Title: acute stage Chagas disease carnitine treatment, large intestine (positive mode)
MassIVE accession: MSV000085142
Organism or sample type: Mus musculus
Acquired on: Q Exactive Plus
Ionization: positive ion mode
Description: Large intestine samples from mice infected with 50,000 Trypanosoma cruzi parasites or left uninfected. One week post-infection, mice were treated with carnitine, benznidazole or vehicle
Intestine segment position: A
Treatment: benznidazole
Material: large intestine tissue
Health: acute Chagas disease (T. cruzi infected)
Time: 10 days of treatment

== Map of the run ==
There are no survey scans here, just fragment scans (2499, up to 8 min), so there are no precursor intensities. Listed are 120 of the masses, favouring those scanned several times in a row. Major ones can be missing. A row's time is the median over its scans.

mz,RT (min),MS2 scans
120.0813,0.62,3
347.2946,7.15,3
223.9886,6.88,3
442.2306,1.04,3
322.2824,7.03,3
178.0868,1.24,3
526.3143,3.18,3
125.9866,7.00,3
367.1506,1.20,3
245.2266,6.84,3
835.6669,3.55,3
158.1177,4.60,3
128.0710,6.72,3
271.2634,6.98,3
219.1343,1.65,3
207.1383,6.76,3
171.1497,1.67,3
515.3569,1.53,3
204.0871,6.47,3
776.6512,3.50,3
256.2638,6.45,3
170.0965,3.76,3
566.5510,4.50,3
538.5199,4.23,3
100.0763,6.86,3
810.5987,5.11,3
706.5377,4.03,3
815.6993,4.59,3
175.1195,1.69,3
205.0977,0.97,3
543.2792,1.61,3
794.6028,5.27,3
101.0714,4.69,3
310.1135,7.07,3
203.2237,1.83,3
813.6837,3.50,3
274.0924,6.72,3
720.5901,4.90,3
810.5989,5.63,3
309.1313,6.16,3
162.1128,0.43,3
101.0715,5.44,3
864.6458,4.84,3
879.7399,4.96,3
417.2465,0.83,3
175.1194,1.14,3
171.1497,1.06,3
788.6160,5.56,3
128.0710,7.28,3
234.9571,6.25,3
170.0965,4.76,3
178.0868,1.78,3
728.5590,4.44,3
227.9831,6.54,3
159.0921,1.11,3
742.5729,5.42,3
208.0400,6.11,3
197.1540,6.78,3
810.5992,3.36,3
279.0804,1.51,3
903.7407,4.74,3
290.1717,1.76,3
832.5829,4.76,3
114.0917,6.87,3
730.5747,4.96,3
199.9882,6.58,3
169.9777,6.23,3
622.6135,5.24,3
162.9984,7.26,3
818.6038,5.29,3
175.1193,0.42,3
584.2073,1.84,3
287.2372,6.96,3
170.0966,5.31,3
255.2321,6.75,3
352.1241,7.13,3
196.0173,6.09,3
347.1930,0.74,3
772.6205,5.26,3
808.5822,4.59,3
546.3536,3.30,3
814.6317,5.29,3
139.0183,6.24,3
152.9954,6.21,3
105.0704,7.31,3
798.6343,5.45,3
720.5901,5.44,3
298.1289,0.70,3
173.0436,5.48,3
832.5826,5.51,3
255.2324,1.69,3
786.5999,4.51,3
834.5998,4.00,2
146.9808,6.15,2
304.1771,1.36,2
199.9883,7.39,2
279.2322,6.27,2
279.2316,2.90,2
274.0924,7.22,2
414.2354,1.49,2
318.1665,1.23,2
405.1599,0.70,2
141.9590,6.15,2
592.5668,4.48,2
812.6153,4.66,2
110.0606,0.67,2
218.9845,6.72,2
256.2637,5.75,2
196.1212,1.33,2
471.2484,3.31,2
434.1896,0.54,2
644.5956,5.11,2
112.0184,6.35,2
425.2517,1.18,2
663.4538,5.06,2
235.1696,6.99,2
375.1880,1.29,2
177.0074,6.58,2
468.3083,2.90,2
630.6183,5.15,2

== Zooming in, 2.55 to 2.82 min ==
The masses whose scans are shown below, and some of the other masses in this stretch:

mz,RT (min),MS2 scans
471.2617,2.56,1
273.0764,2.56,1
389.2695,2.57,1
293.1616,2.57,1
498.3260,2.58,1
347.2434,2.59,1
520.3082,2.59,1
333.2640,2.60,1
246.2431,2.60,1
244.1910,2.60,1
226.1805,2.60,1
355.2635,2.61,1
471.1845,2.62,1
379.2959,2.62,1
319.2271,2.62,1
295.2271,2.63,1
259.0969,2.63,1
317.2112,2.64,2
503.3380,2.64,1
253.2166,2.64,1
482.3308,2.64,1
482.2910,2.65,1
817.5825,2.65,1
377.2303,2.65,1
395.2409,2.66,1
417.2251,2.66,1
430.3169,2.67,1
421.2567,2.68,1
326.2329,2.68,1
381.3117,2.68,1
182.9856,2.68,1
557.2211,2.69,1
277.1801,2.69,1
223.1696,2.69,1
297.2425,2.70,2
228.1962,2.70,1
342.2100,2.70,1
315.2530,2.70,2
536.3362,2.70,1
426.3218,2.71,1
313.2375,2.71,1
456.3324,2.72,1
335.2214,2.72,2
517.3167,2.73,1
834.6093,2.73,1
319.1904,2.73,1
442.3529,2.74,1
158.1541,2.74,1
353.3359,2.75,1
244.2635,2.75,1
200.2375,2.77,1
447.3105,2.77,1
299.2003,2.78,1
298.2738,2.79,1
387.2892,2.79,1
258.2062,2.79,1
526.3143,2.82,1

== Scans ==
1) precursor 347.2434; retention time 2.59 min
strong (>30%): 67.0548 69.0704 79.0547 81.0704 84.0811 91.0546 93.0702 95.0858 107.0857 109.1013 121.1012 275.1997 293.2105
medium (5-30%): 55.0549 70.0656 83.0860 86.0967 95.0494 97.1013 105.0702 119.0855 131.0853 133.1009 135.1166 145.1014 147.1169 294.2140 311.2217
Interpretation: Losses from the precursor: 2 H2O to 311.2217. By mass alone: 147.1169 C11H15+, 145.1014 C11H13+, 135.1166 C10H15+, 133.1009 C10H13+, 131.0853 C10H11+, 121.1012 C9H13+, 119.0855 C9H11+, 109.1013 C8H13+, 107.0857 C8H11+, 105.0702 C8H9+, 97.1013 C7H13+, 95.0858 C7H11+, 95.0494 C6H7O+, 93.0702 C7H9+, 91.0546 C7H7+, 86.0967 C5H12N+, 84.0811 C5H10N+, 83.0860 C6H11+, 81.0704 C6H9+, 79.0547 C6H7+, 70.0656 C4H8N+, 69.0704 C5H9+, 67.0548 C5H7+, 55.0549 C4H7+. Formula: undetermined. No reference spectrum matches.

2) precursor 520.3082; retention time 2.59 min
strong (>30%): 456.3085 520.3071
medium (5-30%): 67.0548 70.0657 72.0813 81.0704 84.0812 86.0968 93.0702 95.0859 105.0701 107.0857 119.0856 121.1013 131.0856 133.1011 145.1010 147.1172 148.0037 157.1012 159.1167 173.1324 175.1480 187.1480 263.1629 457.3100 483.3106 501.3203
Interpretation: Tentatively CC(CCC(=O)NCCS(C)=O)C1CCC2C3C(O)CC4CC(O)CCC4(C)C3CC(O)C12C (C27H47NO5S, [M+Na]+). This ion alone may not settle the call. Estimated probability 0.63.
Peak assignments:
- 67.0548 C5H7+
- 70.0657 C4H8N+
- 72.0813 C4H10N+
- 81.0704 C6H9+
- 84.0812 C5H10N+
- 86.0968 C5H12N+
- 93.0702 C7H9+
- 95.0859 C7H11+
- 105.0701 C8H9+
- 107.0857 C8H11+
- 119.0856 C9H11+
- 121.1013 C9H13+
- 131.0856 C10H11+
- 133.1011 C10H13+
- 145.1010 C11H13+
- 147.1172 C11H15+
- 157.1012 C12H13+
- 159.1167 C12H15+
- 173.1324 C13H17+
- 175.1480 C13H19+
- 187.1480 C14H19+
- 263.1629 C14H24NaO3+
- 456.3085 C26H43NNaO4+
- 520.3071 C27H47NNaO5S+ (precursor)

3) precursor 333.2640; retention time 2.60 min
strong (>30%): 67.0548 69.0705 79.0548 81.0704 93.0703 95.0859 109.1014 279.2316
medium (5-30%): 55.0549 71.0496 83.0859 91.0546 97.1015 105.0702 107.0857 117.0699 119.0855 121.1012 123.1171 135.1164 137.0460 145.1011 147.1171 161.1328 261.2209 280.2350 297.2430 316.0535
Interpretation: Level 3: related to the [M+H]+ ion of 13,14-dihydro Prostaglandin F1-alpha, CCCCCC(O)CCC1C(O)CC(O)C1CCCCCCC(=O)O, with -C2H2 (-26.0157 Da). Likely C18H36O5, observed as [M+H]+. Likely change: C2H2 fewer. The scaffold is a hypothesis.
Peak assignments:
- 55.0549 C4H7+
- 67.0548 C5H7+
- 69.0705 C5H9+
- 79.0548 C6H7+
- 81.0704 C6H9+
- 83.0859 C6H11+
- 91.0546 C7H7+
- 93.0703 C7H9+
- 95.0859 C7H11+
- 97.1015 C7H13+
- 105.0702 C8H9+
- 107.0857 C8H11+
- 109.1014 C8H13+
- 117.0699 C9H9+
- 119.0855 C9H11+
- 121.1012 C9H13+
- 123.1171 C9H15+
- 135.1164 C10H15+
- 145.1011 C11H13+
- 147.1171 C11H15+
- 161.1328 C12H17+
- 261.2209 C18H29O+
- 279.2316 C18H31O2+
- 297.2430 C18H33O3+

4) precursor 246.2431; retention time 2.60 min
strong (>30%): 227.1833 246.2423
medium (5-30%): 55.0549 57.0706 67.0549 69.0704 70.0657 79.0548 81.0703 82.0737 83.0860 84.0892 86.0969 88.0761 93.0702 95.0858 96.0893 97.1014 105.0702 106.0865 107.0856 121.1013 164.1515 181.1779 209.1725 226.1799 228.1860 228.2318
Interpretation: Likely formula C14H28O2 ([M+NH4]+, ion C14H32NO2+). Estimated probability 0.95. Class: Fatty Acyls.
Ranked candidates for C14H28O2 [M+NH4]+:
- Myristic acid, CCCCCCCCCCCCCC(=O)O (0.21)
- 10-methylundecyl acetate, CC(=O)OCCCCCCCCCC(C)C (0.12)
- [(2S)-10-methylundecan-2-yl] acetate, CC(=O)OC(C)CCCCCCCC(C)C (0.06)
- none of these (0.61)
Peak assignments:
- 55.0549 C4H7+
- 57.0706 C4H9+
- 67.0549 C5H7+
- 69.0704 C5H9+
- 79.0548 C6H7+
- 81.0703 C6H9+
- 83.0860 C6H11+
- 93.0702 C7H9+
- 95.0858 C7H11+
- 97.1014 C7H13+
- 107.0856 C8H11+
- 121.1013 C9H13+
- 228.2318 C14H30NO+
- 246.2423 C14H32NO2+ (precursor)

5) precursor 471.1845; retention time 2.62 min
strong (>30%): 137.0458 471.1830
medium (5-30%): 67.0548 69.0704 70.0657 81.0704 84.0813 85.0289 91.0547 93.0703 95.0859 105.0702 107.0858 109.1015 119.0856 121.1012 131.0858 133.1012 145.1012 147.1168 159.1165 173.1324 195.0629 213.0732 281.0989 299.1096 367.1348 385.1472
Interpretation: By mass alone: 173.1324 C13H17+, 159.1165 C12H15+, 147.1168 C11H15+, 145.1012 C11H13+, 133.1012 C10H13+, 131.0858 C10H11+, 121.1012 C9H13+, 119.0856 C9H11+, 109.1015 C8H13+, 107.0858 C8H11+, 105.0702 C8H9+, 95.0859 C7H11+, 93.0703 C7H9+, 91.0547 C7H7+, 85.0289 C4H5O2+, 84.0813 C5H10N+, 81.0704 C6H9+, 70.0657 C4H8N+, 69.0704 C5H9+, 67.0548 C5H7+. Formula: undetermined. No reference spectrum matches.

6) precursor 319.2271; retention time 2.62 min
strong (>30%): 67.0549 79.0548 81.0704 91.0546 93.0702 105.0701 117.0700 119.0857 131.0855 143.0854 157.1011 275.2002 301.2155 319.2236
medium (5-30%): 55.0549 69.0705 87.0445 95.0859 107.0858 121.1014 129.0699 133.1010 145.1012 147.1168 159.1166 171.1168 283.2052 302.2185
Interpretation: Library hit: PGB1; C20H32O4; [M+H-H2O]+; CCCCCC(O)C=CC1=C(CCCCCCC(=O)O)C(=O)CC1.
Peak assignments:
- 55.0549 C4H7+
- 67.0549 C5H7+
- 69.0705 C5H9+
- 79.0548 C6H7+
- 81.0704 C6H9+
- 87.0445 C4H7O2+
- 91.0546 C7H7+
- 93.0702 C7H9+
- 95.0859 C7H11+
- 105.0701 C8H9+
- 107.0858 C8H11+
- 117.0700 C9H9+
- 119.0857 C9H11+
- 121.1014 C9H13+
- 129.0699 C10H9+
- 131.0855 C10H11+
- 133.1010 C10H13+
- 143.0854 C11H11+
- 145.1012 C11H13+
- 147.1168 C11H15+
- 157.1011 C12H13+
- 159.1166 C12H15+
- 171.1168 C13H15+
- 275.2002 C18H27O2+
- 283.2052 C20H27O+
- 301.2155 C20H29O2+

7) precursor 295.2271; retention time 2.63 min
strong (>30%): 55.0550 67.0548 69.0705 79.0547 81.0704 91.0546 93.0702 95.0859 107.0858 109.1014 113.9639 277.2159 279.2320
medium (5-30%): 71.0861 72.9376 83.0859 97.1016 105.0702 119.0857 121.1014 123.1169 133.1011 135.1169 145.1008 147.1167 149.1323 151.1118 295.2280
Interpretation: The ion is C18H31O3+. Estimated probability 1.00.
Peak assignments:
- 55.0550 C4H7+
- 67.0548 C5H7+
- 69.0705 C5H9+
- 71.0861 C5H11+
- 79.0547 C6H7+
- 81.0704 C6H9+
- 83.0859 C6H11+
- 91.0546 C7H7+
- 93.0702 C7H9+
- 95.0859 C7H11+
- 97.1016 C7H13+
- 105.0702 C8H9+
- 107.0858 C8H11+
- 109.1014 C8H13+
- 119.0857 C9H11+
- 121.1014 C9H13+
- 123.1169 C9H15+
- 133.1011 C10H13+
- 135.1169 C10H15+
- 145.1008 C11H13+
- 147.1167 C11H15+
- 149.1323 C11H17+
- 151.1118 C10H15O+
- 277.2159 C18H29O2+
- 295.2280 C18H31O3+ (precursor)

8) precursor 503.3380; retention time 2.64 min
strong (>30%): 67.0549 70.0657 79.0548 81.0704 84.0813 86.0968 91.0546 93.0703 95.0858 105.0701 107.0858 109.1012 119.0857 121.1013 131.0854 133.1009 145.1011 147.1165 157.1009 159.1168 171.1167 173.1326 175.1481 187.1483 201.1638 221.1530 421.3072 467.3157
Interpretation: By mass alone: 173.1326 C13H17+, 171.1167 C13H15+, 159.1168 C12H15+, 157.1009 C12H13+, 147.1165 C11H15+, 145.1011 C11H13+, 133.1009 C10H13+, 131.0854 C10H11+, 121.1013 C9H13+, 119.0857 C9H11+, 109.1012 C8H13+, 107.0858 C8H11+, 105.0701 C8H9+, 95.0858 C7H11+, 93.0703 C7H9+, 91.0546 C7H7+, 86.0968 C5H12N+, 84.0813 C5H10N+, 81.0704 C6H9+, 79.0548 C6H7+, 70.0657 C4H8N+, 67.0549 C5H7+. Formula: undetermined. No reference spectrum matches.

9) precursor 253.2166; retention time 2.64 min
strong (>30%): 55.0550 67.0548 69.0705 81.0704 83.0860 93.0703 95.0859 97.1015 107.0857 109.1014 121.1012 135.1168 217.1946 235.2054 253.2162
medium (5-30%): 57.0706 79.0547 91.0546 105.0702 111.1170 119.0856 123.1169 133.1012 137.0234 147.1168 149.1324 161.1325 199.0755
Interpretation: The ion is C16H29O2+. Estimated probability 1.00. Class: Fatty Acyls.
Peak assignments:
- 55.0550 C4H7+
- 57.0706 C4H9+
- 67.0548 C5H7+
- 69.0705 C5H9+
- 79.0547 C6H7+
- 81.0704 C6H9+
- 83.0860 C6H11+
- 91.0546 C7H7+
- 93.0703 C7H9+
- 95.0859 C7H11+
- 97.1015 C7H13+
- 105.0702 C8H9+
- 107.0857 C8H11+
- 109.1014 C8H13+
- 111.1170 C8H15+
- 119.0856 C9H11+
- 121.1012 C9H13+
- 123.1169 C9H15+
- 133.1012 C10H13+
- 135.1168 C10H15+
- 149.1324 C11H17+
- 217.1946 C16H25+
- 235.2054 C16H27O+
- 253.2162 C16H29O2+ (precursor)

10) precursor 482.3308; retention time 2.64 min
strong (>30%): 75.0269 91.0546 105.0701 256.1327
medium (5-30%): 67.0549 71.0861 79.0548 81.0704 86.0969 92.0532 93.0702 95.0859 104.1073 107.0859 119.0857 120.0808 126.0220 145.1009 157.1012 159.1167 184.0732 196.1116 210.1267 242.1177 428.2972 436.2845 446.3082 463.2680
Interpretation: Likely formula C27H47NO4S ([M+H]+, ion C27H48NO4S+). A better scan would help confirm this. Estimated probability 0.84.
Ranked candidates for C27H47NO4S [M+H]+:
- CSCCNC(=O)CCC(C)C1CCC2C3C(O)CC4CC(O)CCC4(C)C3CC(O)C12C (0.29)
- CSCCNC(=O)CCC(C)C1CCC2C3C(O)C(O)C4CC(O)CCC4(C)C3CCC12C (0.21)
- CSCCNC1CCC2(C)C(C1)CC(O)C1C2CC(O)C2(C)C(C(C)CCC(=O)O)CCC12 (0.04)
- none of these (0.46)
Peak assignments:
- 67.0549 C5H7+
- 71.0861 C5H11+
- 75.0269 C3H7S+
- 79.0548 C6H7+
- 81.0704 C6H9+
- 86.0969 C5H12N+
- 91.0546 C7H7+
- 92.0532 C3H10NS+
- 93.0702 C7H9+
- 95.0859 C7H11+
- 104.1073 C5H14NO+
- 105.0701 C8H9+
- 107.0859 C8H11+
- 119.0857 C9H11+
- 120.0808 C8H10N+
- 126.0220 C2H8NO3S+
- 145.1009 C11H13+
- 157.1012 C12H13+
- 159.1167 C12H15+
- 196.1116 C14H14N+
- 242.1177 C15H16NO2+
- 256.1327 C16H18NO2+
- 446.3082 C27H44NO2S+

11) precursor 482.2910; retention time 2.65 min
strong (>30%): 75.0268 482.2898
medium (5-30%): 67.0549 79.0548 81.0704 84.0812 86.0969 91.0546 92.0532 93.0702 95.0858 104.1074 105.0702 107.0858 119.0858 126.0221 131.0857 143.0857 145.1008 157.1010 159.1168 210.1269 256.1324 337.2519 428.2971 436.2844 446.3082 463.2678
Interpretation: By mass alone: 159.1168 C12H15+, 157.1010 C12H13+, 145.1008 C11H13+, 143.0857 C11H11+, 131.0857 C10H11+, 119.0858 C9H11+, 107.0858 C8H11+, 105.0702 C8H9+, 104.1074 C5H14NO+, 95.0858 C7H11+, 93.0702 C7H9+, 91.0546 C7H7+, 86.0969 C5H12N+, 84.0812 C5H10N+, 81.0704 C6H9+, 79.0548 C6H7+, 67.0549 C5H7+. Formula: undetermined. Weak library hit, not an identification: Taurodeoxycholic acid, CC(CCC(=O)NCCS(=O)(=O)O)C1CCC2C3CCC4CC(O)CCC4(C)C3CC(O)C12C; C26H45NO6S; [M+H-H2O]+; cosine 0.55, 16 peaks.

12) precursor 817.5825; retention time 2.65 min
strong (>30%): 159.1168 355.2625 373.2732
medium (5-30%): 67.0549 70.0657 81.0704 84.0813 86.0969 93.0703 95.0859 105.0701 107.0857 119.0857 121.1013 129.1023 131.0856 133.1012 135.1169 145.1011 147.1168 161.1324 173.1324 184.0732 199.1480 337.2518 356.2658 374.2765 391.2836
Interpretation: By mass alone: 173.1324 C13H17+, 161.1324 C12H17+, 159.1168 C12H15+, 147.1168 C11H15+, 145.1011 C11H13+, 135.1169 C10H15+, 133.1012 C10H13+, 131.0856 C10H11+, 121.1013 C9H13+, 119.0857 C9H11+, 107.0857 C8H11+, 105.0701 C8H9+, 95.0859 C7H11+, 93.0703 C7H9+, 86.0969 C5H12N+, 84.0813 C5H10N+, 81.0704 C6H9+, 70.0657 C4H8N+, 67.0549 C5H7+. Formula: undetermined. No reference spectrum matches.

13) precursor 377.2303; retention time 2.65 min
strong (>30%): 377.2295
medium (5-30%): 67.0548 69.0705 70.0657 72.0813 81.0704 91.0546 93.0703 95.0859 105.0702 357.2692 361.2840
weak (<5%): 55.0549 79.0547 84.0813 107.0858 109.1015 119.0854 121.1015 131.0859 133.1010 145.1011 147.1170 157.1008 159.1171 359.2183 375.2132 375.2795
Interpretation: By mass alone: 159.1171 C12H15+, 157.1008 C12H13+, 147.1170 C11H15+, 145.1011 C11H13+, 133.1010 C10H13+, 131.0859 C10H11+, 121.1015 C9H13+, 119.0854 C9H11+, 109.1015 C8H13+, 107.0858 C8H11+, 105.0702 C8H9+, 95.0859 C7H11+, 93.0703 C7H9+, 91.0546 C7H7+, 84.0813 C5H10N+, 81.0704 C6H9+, 79.0547 C6H7+, 72.0813 C4H10N+, 70.0657 C4H8N+, 69.0705 C5H9+, 67.0548 C5H7+, 55.0549 C4H7+. Formula: undetermined. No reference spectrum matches.

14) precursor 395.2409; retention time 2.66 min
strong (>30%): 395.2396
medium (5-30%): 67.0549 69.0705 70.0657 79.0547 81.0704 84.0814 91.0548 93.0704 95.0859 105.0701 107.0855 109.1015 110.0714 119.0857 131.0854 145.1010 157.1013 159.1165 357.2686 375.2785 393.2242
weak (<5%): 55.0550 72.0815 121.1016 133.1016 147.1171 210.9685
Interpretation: By mass alone: 159.1165 C12H15+, 157.1013 C12H13+, 147.1171 C11H15+, 145.1010 C11H13+, 133.1016 C10H13+, 131.0854 C10H11+, 121.1016 C9H13+, 119.0857 C9H11+, 110.0714 C5H8N3+, 109.1015 C8H13+, 107.0855 C8H11+, 105.0701 C8H9+, 95.0859 C7H11+, 93.0704 C7H9+, 91.0548 C7H7+, 84.0814 C5H10N+, 81.0704 C6H9+, 79.0547 C6H7+, 72.0815 C4H10N+, 70.0657 C4H8N+, 69.0705 C5H9+, 67.0549 C5H7+, 55.0550 C4H7+. Formula: undetermined. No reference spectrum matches.

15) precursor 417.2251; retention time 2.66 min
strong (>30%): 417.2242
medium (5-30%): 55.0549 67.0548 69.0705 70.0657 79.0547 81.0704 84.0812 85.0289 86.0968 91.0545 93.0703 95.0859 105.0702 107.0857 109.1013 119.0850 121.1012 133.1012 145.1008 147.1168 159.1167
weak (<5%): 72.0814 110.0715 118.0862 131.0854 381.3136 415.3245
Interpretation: By mass alone: 159.1167 C12H15+, 147.1168 C11H15+, 145.1008 C11H13+, 133.1012 C10H13+, 131.0854 C10H11+, 121.1012 C9H13+, 118.0862 C5H12NO2+, 110.0715 C5H8N3+, 109.1013 C8H13+, 107.0857 C8H11+, 105.0702 C8H9+, 95.0859 C7H11+, 93.0703 C7H9+, 91.0545 C7H7+, 86.0968 C5H12N+, 85.0289 C4H5O2+, 84.0812 C5H10N+, 81.0704 C6H9+, 79.0547 C6H7+, 72.0814 C4H10N+, 70.0657 C4H8N+, 69.0705 C5H9+, 67.0548 C5H7+, 55.0549 C4H7+. Ranked ion formulas (unconfirmed): C19H33N2O8+, score 0.23; C20H29N6O4+, score 0.10. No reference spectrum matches.

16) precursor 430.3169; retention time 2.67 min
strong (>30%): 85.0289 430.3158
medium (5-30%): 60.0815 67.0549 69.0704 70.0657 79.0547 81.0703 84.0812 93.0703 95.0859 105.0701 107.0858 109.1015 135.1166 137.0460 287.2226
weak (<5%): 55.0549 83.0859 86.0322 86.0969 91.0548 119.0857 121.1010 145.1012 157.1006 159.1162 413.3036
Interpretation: CAR 16:1;O2, C23H43NO6, [M+H]+; acylcarnitine by its class-specific fragments.
Peak assignments:
- 55.0549 C4H7+
- 60.0815 C3H10N+
- 67.0549 C5H7+
- 69.0704 C5H9+
- 70.0657 C4H8N+
- 79.0547 C6H7+
- 81.0703 C6H9+
- 83.0859 C6H11+
- 84.0812 C5H10N+
- 85.0289 C4H5O2+
- 86.0969 C5H12N+
- 91.0548 C7H7+
- 93.0703 C7H9+
- 95.0859 C7H11+
- 105.0701 C8H9+
- 107.0858 C8H11+
- 109.1015 C8H13+
- 119.0857 C9H11+
- 121.1010 C9H13+
- 135.1166 C10H15+
- 145.1012 C11H13+
- 159.1162 C12H15+
- 287.2226 C16H31O4+
- 430.3158 C23H44NO6+ (precursor)

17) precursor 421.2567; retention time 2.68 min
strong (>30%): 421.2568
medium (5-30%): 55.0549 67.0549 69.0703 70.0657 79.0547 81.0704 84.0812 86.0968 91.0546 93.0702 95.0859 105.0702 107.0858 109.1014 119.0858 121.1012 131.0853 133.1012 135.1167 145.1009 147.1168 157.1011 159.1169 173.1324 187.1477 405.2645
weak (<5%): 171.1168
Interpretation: By mass alone: 173.1324 C13H17+, 171.1168 C13H15+, 159.1169 C12H15+, 157.1011 C12H13+, 147.1168 C11H15+, 145.1009 C11H13+, 135.1167 C10H15+, 133.1012 C10H13+, 131.0853 C10H11+, 121.1012 C9H13+, 119.0858 C9H11+, 109.1014 C8H13+, 107.0858 C8H11+, 105.0702 C8H9+, 95.0859 C7H11+, 93.0702 C7H9+, 91.0546 C7H7+, 86.0968 C5H12N+, 84.0812 C5H10N+, 81.0704 C6H9+, 79.0547 C6H7+, 70.0657 C4H8N+, 69.0703 C5H9+, 67.0549 C5H7+, 55.0549 C4H7+. Formula: undetermined. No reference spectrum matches.

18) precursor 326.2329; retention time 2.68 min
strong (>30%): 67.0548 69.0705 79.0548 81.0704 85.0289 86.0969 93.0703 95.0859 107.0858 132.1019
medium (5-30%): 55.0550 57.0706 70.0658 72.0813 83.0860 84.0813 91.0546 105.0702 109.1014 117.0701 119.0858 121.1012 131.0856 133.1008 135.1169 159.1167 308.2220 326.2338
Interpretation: The ion is C18H32NO4+. Estimated probability 1.00.
Ranked candidates for C18H31NO4 [M+H]+:
- N-<9,10-dihydrojasmonoyl>-(S)-isoleucine, CCCCCC1C(=O)CCC1CC(=O)NC(C(=O)O)C(C)CC (0.21)
- none of these (0.79)
Peak assignments:
- 55.0550 C4H7+
- 57.0706 C4H9+
- 67.0548 C5H7+
- 69.0705 C5H9+
- 70.0658 C4H8N+
- 72.0813 C4H10N+
- 79.0548 C6H7+
- 81.0704 C6H9+
- 83.0860 C6H11+
- 84.0813 C5H10N+
- 85.0289 C4H5O2+
- 86.0969 C5H12N+
- 91.0546 C7H7+
- 93.0703 C7H9+
- 95.0859 C7H11+
- 105.0702 C8H9+
- 107.0858 C8H11+
- 109.1014 C8H13+
- 117.0701 C9H9+
- 119.0858 C9H11+
- 121.1012 C9H13+
- 131.0856 C10H11+
- 132.1019 C6H14NO2+
- 133.1008 C10H13+
- 135.1169 C10H15+
- 159.1167 C12H15+
- 308.2220 C18H30NO3+
- 326.2338 C18H32NO4+ (precursor)

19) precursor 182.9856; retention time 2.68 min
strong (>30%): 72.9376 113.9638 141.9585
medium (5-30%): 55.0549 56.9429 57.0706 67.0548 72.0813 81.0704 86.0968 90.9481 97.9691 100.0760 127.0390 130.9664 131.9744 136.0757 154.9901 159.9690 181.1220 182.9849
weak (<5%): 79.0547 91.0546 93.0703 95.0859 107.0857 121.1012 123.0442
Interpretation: Reads as inorganic or metal-containing ion. Estimated probability 0.80.

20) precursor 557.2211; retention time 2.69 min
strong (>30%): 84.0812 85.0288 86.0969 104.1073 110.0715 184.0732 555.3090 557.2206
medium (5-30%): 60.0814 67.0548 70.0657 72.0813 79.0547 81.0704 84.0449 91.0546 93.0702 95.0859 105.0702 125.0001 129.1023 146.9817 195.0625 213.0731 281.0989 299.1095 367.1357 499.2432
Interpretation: By mass alone: 110.0715 C5H8N3+, 105.0702 C8H9+, 104.1073 C5H14NO+, 95.0859 C7H11+, 93.0702 C7H9+, 91.0546 C7H7+, 86.0969 C5H12N+, 85.0288 C4H5O2+, 84.0812 C5H10N+, 84.0449 C4H6NO+, 81.0704 C6H9+, 79.0547 C6H7+, 72.0813 C4H10N+, 70.0657 C4H8N+, 67.0548 C5H7+, 60.0814 C3H10N+. Formula: undetermined. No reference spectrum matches.

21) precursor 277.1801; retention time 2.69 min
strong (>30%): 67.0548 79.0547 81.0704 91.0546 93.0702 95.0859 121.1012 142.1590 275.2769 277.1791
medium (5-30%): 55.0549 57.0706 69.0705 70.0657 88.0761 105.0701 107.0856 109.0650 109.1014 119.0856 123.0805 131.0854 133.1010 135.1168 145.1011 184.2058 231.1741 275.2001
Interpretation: Losses from the precursor: CH2O2 to 231.1741. By mass alone: 145.1011 C11H13+, 142.1590 C9H20N+, 135.1168 C10H15+, 133.1010 C10H13+, 131.0854 C10H11+, 121.1012 C9H13+, 119.0856 C9H11+, 109.1014 C8H13+, 109.0650 C7H9O+, 107.0856 C8H11+, 105.0701 C8H9+, 95.0859 C7H11+, 93.0702 C7H9+, 91.0546 C7H7+, 88.0761 C4H10NO+, 81.0704 C6H9+, 79.0547 C6H7+, 70.0657 C4H8N+, 69.0705 C5H9+, 67.0548 C5H7+, 57.0706 C4H9+, 55.0549 C4H7+. Formula: undetermined. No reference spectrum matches.

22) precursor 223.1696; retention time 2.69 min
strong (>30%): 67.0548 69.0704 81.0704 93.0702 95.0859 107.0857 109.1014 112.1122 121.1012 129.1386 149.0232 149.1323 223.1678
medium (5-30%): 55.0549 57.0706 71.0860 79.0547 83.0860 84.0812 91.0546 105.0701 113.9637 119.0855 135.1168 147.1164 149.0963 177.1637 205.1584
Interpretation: Losses from the precursor: H2O to 205.1584, CH2O2 to 177.1637. By mass alone: 149.1323 C11H17+, 149.0963 C10H13O+, 147.1164 C11H15+, 135.1168 C10H15+, 129.1386 C7H17N2+, 121.1012 C9H13+, 119.0855 C9H11+, 109.1014 C8H13+, 107.0857 C8H11+, 105.0701 C8H9+, 95.0859 C7H11+, 93.0702 C7H9+, 91.0546 C7H7+, 83.0860 C6H11+, 81.0704 C6H9+, 79.0547 C6H7+, 71.0860 C5H11+, 69.0704 C5H9+, 67.0548 C5H7+, 57.0706 C4H9+, 55.0549 C4H7+. Formula: undetermined. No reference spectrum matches.

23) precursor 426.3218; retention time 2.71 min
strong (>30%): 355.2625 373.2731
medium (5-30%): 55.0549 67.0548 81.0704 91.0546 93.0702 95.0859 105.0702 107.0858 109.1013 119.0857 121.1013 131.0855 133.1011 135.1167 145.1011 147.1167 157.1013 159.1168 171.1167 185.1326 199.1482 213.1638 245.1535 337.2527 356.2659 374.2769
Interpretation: cholic acid, C24H40O5, [M+NH4]+, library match (level 2). SMILES CC(CCC(=O)O)C1CCC2C3C(O)CC4CC(O)CCC4(C)C3CC(O)C12C.
Peak assignments:
- 55.0549 C4H7+
- 67.0548 C5H7+
- 81.0704 C6H9+
- 91.0546 C7H7+
- 93.0702 C7H9+
- 95.0859 C7H11+
- 105.0702 C8H9+
- 107.0858 C8H11+
- 109.1013 C8H13+
- 119.0857 C9H11+
- 121.1013 C9H13+
- 131.0855 C10H11+
- 133.1011 C10H13+
- 145.1011 C11H13+
- 147.1167 C11H15+
- 157.1013 C12H13+
- 159.1168 C12H15+
- 171.1167 C13H15+
- 185.1326 C14H17+
- 199.1482 C15H19+
- 213.1638 C16H21+
- 337.2527 C24H33O+
- 355.2625 C24H35O2+
- 373.2731 C24H37O3+

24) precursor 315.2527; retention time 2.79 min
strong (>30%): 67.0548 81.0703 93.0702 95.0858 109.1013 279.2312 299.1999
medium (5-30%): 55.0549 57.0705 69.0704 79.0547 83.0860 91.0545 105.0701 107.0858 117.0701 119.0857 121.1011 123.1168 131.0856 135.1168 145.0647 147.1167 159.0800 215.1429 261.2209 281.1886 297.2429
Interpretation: Likely formula C18H34O4 ([M+H]+, ion C18H35O4+). Estimated probability 0.92.
Peak assignments:
- 55.0549 C4H7+
- 57.0705 C4H9+
- 67.0548 C5H7+
- 69.0704 C5H9+
- 79.0547 C6H7+
- 81.0703 C6H9+
- 83.0860 C6H11+
- 91.0545 C7H7+
- 93.0702 C7H9+
- 95.0858 C7H11+
- 105.0701 C8H9+
- 107.0858 C8H11+
- 109.1013 C8H13+
- 117.0701 C9H9+
- 119.0857 C9H11+
- 121.1011 C9H13+
- 123.1168 C9H15+
- 131.0856 C10H11+
- 135.1168 C10H15+
- 147.1167 C11H15+
- 261.2209 C18H29O+
- 279.2312 C18H31O2+
- 297.2429 C18H33O3+

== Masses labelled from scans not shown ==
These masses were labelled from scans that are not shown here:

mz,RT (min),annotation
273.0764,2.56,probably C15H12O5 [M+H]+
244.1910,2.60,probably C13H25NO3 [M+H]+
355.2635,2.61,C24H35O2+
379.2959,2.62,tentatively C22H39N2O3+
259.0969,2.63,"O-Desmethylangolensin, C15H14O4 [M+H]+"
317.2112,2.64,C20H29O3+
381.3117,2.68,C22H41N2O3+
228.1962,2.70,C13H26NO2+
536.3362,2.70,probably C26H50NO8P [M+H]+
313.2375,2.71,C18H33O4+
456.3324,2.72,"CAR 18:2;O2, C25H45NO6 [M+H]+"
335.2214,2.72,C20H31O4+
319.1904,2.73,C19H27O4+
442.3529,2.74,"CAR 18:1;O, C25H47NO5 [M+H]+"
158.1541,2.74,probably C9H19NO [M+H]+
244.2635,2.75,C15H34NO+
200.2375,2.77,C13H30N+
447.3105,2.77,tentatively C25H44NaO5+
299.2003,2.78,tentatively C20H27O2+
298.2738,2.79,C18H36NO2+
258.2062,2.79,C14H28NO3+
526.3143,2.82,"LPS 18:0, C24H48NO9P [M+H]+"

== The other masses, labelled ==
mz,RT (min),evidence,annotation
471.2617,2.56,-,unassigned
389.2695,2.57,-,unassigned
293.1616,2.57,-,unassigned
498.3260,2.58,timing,probably [M+H]+ of the molecule that gives 520.3082 (C27H47NO5S)
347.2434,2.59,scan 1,unassigned
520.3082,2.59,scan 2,"tentatively CC(CCC(=O)NCCS(C)=O)C1CCC2C3C(O)CC4CC(O)CCC4(C)C3CC(O)C12C, C27H47NO5S [M+Na]+"
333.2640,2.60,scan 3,probably C18H36O5 [M+H]+
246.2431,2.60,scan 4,probably C14H28O2 [M+NH4]+
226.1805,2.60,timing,probably [M+H-H2O]+ of the molecule that gives 244.1910 (C13H25NO3)
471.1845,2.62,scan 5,unassigned
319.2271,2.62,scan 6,"putatively PGB1, C20H32O4 [M+H-H2O]+"
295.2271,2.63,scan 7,C18H31O3+
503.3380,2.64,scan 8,unassigned
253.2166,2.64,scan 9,C16H29O2+
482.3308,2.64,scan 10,probably C27H47NO4S [M+H]+
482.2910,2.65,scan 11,unassigned
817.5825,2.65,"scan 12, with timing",probably [2M+H]+ of the molecule that gives 426.3218 (putatively cholic acid)
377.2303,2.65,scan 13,unassigned
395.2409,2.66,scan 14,unassigned
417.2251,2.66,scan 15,unassigned
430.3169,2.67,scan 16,"CAR 16:1;O2, C23H43NO6 [M+H]+"
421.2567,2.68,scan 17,unassigned
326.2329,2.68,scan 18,C18H32NO4+
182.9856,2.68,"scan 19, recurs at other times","probably an inorganic or metal-containing ion (perhaps background, or a peak's tail)"
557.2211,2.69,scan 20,unassigned
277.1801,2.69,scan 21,unassigned
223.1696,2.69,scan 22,unassigned
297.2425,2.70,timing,probably [M+H-H2O]+ of the molecule that gives 315.2530 (C18H34O4)
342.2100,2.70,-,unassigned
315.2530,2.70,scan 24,probably C18H34O4 [M+H]+
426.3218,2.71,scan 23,"putatively cholic acid, C24H40O5 [M+NH4]+"
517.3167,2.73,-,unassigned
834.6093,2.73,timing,probably [2M+NH4]+ of the molecule that gives 426.3218 (putatively cholic acid)
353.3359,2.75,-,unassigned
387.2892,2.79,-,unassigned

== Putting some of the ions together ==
- At 2.59 min, 2 masses probably come from one molecule, tentatively CC(CCC(=O)NCCS(C)=O)C1CCC2C3C(O)CC4CC(O)CCC4(C)C3CC(O)C12C (C27H47NO5S): 520.3082 [M+Na]+ and 498.3260 [M+H]+.
- At 2.60 min, 2 masses probably come from one molecule, C13H25NO3: 244.1910 [M+H]+ and 226.1805 [M+H-H2O]+.
- At 2.70 min, 2 masses probably come from one molecule, C18H34O4: 315.2530 [M+H]+ and 297.2425 [M+H-H2O]+.
- At 2.71 min, 3 masses probably come from one molecule, putatively cholic acid (C24H40O5): 426.3218 [M+NH4]+, 817.5825 [2M+H]+ and 834.6093 [2M+NH4]+.